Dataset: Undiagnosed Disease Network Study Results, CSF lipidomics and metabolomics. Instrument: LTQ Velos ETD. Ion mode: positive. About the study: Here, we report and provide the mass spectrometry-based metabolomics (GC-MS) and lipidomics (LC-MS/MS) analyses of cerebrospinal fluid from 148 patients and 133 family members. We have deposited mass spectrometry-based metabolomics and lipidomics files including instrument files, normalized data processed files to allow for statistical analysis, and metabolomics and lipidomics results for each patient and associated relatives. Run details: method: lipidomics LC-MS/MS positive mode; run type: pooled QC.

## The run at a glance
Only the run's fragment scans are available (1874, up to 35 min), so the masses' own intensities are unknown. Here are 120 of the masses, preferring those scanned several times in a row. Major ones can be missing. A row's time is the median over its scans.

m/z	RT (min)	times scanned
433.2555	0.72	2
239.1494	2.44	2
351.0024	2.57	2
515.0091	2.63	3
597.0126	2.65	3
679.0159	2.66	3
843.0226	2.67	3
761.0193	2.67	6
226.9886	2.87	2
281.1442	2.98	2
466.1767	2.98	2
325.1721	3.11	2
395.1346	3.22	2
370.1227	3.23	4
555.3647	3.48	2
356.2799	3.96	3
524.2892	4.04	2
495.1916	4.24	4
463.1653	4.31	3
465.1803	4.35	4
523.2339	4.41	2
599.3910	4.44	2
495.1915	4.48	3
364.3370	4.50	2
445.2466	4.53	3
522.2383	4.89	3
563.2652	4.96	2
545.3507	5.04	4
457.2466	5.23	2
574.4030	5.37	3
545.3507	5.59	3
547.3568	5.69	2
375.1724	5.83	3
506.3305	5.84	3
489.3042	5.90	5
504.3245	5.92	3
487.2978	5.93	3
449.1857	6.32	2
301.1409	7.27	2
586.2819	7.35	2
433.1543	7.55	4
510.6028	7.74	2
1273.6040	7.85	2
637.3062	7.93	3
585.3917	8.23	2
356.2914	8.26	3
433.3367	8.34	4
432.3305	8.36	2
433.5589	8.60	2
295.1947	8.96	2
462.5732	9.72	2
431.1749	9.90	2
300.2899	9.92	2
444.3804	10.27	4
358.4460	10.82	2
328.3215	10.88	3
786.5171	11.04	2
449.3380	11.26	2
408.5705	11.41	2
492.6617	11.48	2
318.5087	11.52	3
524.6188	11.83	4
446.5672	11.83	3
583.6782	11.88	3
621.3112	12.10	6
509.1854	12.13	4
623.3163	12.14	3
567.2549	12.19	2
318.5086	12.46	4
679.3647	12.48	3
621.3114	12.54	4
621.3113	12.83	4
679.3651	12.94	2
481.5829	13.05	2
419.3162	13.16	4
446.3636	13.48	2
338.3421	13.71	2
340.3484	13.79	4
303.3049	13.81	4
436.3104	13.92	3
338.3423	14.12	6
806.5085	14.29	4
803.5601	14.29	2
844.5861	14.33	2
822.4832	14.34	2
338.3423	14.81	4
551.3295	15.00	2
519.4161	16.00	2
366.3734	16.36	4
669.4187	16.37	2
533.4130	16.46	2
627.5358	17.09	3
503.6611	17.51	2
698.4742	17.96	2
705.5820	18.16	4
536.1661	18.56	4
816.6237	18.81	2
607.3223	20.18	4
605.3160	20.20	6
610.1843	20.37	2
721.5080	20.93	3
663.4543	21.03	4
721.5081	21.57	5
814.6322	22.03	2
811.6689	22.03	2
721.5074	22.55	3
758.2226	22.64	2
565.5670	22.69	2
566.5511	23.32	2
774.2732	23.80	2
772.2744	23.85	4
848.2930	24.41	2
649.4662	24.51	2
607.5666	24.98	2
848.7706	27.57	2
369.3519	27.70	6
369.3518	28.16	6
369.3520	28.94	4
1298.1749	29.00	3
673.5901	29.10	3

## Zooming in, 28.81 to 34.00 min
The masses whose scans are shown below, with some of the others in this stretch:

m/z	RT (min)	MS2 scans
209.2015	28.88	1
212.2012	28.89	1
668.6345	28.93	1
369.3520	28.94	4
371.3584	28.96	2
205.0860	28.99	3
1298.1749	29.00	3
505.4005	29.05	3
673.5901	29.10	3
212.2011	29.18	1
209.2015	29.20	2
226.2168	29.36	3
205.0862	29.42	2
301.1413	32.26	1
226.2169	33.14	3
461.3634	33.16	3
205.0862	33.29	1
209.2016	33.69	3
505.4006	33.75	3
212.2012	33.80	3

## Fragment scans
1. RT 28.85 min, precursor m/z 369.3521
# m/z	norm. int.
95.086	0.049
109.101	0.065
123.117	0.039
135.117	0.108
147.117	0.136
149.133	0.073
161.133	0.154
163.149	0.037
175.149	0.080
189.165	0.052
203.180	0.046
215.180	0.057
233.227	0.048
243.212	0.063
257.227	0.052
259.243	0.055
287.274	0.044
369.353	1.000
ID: The ion is C27H45+. Class: Steroids and steroid derivatives.
Annotated peaks: 95.086 C7H11+ | 109.101 C8H13+ | 123.117 C9H15+ | 135.117 C10H15+ | 147.117 C11H15+ | 149.133 C11H17+ | 161.133 C12H17+ | 163.149 C12H19+ | 175.149 C13H19+ | 189.165 C14H21+ | 203.180 C15H23+ | 215.180 C16H23+ | 233.227 C17H29+ | 243.212 C18H27+ | 257.227 C19H29+ | 259.243 C19H31+ | 287.274 C21H35+ loss of C6H10 | 369.353 C27H45+ precursor

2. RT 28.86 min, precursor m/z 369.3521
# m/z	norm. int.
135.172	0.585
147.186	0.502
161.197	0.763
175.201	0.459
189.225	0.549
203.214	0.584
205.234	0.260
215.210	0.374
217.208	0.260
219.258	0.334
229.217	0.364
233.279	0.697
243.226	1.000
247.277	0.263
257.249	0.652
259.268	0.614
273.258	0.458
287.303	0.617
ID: The ion is C27H45+. A better scan would help confirm this. Much of the strong signal is not assigned to this ion.

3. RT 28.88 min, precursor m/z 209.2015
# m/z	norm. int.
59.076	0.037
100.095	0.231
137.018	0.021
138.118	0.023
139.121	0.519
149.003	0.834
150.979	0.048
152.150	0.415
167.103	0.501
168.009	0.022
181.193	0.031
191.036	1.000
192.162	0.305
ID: The ion is C13H25N2+. A better scan would help confirm this. Much of the strong signal is not assigned to this ion.

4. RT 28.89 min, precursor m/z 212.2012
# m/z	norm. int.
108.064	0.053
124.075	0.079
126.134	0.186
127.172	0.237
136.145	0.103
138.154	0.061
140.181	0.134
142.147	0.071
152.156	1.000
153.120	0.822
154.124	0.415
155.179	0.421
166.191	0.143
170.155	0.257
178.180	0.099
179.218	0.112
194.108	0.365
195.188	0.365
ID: Best ion formula, uncertain: C13H26NO+.

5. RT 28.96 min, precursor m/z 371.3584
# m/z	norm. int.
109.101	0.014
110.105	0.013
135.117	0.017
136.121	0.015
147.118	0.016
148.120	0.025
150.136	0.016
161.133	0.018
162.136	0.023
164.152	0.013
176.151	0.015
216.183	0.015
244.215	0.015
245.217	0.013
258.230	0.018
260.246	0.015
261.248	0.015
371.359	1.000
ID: Low-mass fragments fit 161.133 C12H17+, 147.118 C11H15+, 135.117 C10H15+, 109.101 C8H13+.

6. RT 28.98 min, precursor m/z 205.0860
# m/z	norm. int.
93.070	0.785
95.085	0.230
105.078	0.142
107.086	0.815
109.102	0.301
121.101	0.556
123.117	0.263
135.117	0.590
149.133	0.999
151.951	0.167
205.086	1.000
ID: The ion is C12H13O3+.

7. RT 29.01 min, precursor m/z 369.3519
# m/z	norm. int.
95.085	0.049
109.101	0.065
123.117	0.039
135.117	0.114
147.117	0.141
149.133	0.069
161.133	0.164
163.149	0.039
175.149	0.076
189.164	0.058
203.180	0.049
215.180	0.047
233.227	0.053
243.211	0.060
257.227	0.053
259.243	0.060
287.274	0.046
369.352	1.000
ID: The ion is C27H45+. Class: Steroids and steroid derivatives.
Annotated peaks: 95.085 C7H11+ | 109.101 C8H13+ | 123.117 C9H15+ | 135.117 C10H15+ | 147.117 C11H15+ | 149.133 C11H17+ | 161.133 C12H17+ | 163.149 C12H19+ | 175.149 C13H19+ | 189.164 C14H21+ | 203.180 C15H23+ | 215.180 C16H23+ | 233.227 C17H29+ | 243.211 C18H27+ | 257.227 C19H29+ | 259.243 C19H31+ | 287.274 C21H35+ loss of C6H10 | 369.352 C27H45+ precursor

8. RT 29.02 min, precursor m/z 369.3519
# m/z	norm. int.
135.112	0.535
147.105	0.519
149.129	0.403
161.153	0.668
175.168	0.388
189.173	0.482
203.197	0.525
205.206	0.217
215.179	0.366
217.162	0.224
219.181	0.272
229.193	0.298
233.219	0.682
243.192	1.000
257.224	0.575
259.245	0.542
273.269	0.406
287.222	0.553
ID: Best ion formula, uncertain: C27H45+. A better scan would help confirm this. Much of the strong signal is not assigned to this ion.

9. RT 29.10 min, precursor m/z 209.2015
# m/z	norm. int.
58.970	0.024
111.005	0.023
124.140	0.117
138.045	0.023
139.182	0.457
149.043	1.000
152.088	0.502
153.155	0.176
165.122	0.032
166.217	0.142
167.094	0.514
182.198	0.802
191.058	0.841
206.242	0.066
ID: The ion is C13H25N2+. A better scan would help confirm this. Much of the strong signal is not assigned to this ion.

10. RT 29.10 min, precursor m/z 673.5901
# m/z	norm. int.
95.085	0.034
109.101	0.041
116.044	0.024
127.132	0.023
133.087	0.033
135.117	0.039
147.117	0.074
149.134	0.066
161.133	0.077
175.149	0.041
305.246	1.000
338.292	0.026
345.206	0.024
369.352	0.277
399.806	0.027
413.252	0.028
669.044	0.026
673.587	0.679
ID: Ion C45H78NaO2+, likely [M+Na]+ of C45H78O2; structure open. Class: Steroids and steroid derivatives.
Annotated peaks: 109.101 C8H13+ | 147.117 C11H15+ | 149.134 C11H17+ | 161.133 C12H17+ | 175.149 C13H19+ | 305.246 C18H34NaO2+ | 369.352 C27H45+ | 673.587 C45H78NaO2+ precursor

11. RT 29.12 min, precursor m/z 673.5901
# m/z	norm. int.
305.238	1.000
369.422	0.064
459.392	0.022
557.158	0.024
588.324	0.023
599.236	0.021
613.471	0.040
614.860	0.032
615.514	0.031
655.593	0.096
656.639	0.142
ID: Best ion formula, uncertain: C45H78NaO2+. A better scan would help confirm this. Much of the strong signal is not assigned to this ion.

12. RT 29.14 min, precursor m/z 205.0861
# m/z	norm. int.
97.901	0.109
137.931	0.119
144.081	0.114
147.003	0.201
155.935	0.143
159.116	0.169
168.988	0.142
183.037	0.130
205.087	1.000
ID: Best ion formula, uncertain: C12H13O3+. A better scan would help confirm this.

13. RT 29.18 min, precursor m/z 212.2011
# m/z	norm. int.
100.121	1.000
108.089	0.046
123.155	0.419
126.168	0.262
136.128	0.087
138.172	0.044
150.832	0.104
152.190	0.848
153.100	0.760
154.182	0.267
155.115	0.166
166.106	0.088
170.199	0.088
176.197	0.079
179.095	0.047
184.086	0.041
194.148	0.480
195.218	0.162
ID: Best ion formula, uncertain: C13H26NO+. A better scan would help confirm this. Much of the strong signal is not assigned to this ion.

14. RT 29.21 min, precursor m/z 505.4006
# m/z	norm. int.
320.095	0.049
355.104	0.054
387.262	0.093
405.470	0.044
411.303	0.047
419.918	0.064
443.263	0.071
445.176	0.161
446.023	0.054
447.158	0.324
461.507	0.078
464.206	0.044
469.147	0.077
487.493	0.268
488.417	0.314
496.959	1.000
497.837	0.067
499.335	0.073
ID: Best ion formula, uncertain: C30H53N2O4+. A better scan would help confirm this. Much of the strong signal is not assigned to this ion.

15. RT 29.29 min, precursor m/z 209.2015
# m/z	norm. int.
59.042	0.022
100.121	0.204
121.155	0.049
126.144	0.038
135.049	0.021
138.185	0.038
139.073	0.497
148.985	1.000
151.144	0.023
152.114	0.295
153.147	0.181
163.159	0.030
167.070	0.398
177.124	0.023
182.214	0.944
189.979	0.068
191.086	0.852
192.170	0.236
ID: The ion is C13H25N2+. A better scan would help confirm this. Much of the strong signal is not assigned to this ion.

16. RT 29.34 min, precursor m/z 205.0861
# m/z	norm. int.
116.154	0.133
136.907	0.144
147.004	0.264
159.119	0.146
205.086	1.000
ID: Best ion formula, uncertain: C12H13O3+. A better scan would help confirm this.

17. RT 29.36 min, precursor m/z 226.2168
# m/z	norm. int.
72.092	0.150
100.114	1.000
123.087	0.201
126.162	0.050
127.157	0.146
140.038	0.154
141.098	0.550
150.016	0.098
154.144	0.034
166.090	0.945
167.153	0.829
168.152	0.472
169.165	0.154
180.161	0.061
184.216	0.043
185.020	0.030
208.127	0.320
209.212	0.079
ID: Best ion formula, uncertain: C14H28NO+. A better scan would help confirm this. Much of the strong signal is not assigned to this ion.

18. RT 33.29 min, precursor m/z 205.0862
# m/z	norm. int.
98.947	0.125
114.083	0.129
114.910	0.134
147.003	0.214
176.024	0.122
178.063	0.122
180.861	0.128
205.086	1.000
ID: The ion is C12H13O3+. A better scan would help confirm this.

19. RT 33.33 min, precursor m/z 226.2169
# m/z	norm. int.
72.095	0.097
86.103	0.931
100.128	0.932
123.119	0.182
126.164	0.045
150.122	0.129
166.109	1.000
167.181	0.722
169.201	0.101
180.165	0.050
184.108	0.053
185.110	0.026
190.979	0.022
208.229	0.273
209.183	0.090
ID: Best ion formula, uncertain: C14H28NO+. A better scan would help confirm this. Much of the strong signal is not assigned to this ion.

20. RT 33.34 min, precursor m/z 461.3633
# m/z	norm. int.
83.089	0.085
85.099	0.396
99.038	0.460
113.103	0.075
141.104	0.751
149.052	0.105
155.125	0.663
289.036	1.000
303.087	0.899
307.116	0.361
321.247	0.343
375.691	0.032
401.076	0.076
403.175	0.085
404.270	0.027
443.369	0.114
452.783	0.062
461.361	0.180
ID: Best ion formula, uncertain: C29H49O4+. This ion alone may not settle the call. Much of the strong signal is not assigned to this ion.

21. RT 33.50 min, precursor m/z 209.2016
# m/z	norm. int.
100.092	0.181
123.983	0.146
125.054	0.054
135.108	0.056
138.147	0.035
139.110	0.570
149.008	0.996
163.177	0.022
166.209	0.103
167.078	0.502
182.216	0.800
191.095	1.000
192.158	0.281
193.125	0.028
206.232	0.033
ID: Reads as siloxane background ion. A better scan would help confirm this.

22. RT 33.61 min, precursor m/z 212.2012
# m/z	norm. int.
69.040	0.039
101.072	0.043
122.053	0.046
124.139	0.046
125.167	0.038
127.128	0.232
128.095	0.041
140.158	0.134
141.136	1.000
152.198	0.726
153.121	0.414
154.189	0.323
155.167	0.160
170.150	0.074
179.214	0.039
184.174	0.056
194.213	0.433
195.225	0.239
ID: Best ion formula, uncertain: C13H26NO+. A better scan would help confirm this. Much of the strong signal is not assigned to this ion.

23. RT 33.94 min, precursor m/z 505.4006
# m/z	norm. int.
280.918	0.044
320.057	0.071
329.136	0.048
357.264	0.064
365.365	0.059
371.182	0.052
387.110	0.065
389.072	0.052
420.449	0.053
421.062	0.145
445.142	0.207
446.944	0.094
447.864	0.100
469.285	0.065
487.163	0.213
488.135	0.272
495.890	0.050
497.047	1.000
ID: Best ion formula, uncertain: C30H53N2O4+. A better scan would help confirm this. Much of the strong signal is not assigned to this ion.

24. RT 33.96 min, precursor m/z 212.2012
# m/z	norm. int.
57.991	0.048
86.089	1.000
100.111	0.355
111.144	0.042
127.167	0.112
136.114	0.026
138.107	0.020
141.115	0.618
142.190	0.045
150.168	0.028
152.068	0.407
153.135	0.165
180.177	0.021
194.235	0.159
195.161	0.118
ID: Best ion formula, uncertain: C13H26NO+. A better scan would help confirm this. Much of the strong signal is not assigned to this ion.

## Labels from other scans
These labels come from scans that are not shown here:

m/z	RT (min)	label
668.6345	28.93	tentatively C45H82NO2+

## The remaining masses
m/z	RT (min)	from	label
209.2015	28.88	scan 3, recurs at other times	probably C13H25N2+ (the spectrum may be mixed) (perhaps background, or a peak's tail)
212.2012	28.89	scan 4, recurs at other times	tentatively C13H26NO+ (perhaps background, or a peak's tail)
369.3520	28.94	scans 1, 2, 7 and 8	C27H45+
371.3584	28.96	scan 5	no label
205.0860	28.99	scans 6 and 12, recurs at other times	probably C12H13O3+ (perhaps background, or a peak's tail)
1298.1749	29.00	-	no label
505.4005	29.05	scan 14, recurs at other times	tentatively C30H53N2O4+ (the spectrum may be mixed) (perhaps background, or a peak's tail)
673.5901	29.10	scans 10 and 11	probably C45H78O2 [M+Na]+
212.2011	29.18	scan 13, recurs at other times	tentatively C13H26NO+ (the spectrum may be mixed) (perhaps background, or a peak's tail)
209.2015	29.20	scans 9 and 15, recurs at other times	probably C13H25N2+ (the spectrum may be mixed) (perhaps background, or a peak's tail)
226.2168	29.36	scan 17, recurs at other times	tentatively C14H28NO+ (the spectrum may be mixed) (perhaps background, or a peak's tail)
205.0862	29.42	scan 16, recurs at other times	tentatively C12H13O3+ (perhaps background, or a peak's tail)
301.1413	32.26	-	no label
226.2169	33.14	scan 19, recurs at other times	tentatively C14H28NO+ (the spectrum may be mixed) (perhaps background, or a peak's tail)
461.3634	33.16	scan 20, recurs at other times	tentatively C29H49O4+ (the spectrum may be mixed) (perhaps background, or a peak's tail)
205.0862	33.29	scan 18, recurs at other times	probably C12H13O3+ (perhaps background, or a peak's tail)
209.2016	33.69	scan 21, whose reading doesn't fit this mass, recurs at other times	no label (perhaps background, or a peak's tail)
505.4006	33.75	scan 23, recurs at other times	tentatively C30H53N2O4+ (the spectrum may be mixed) (perhaps background, or a peak's tail)
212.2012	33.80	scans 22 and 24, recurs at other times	tentatively C13H26NO+ (the spectrum may be mixed) (perhaps background, or a peak's tail)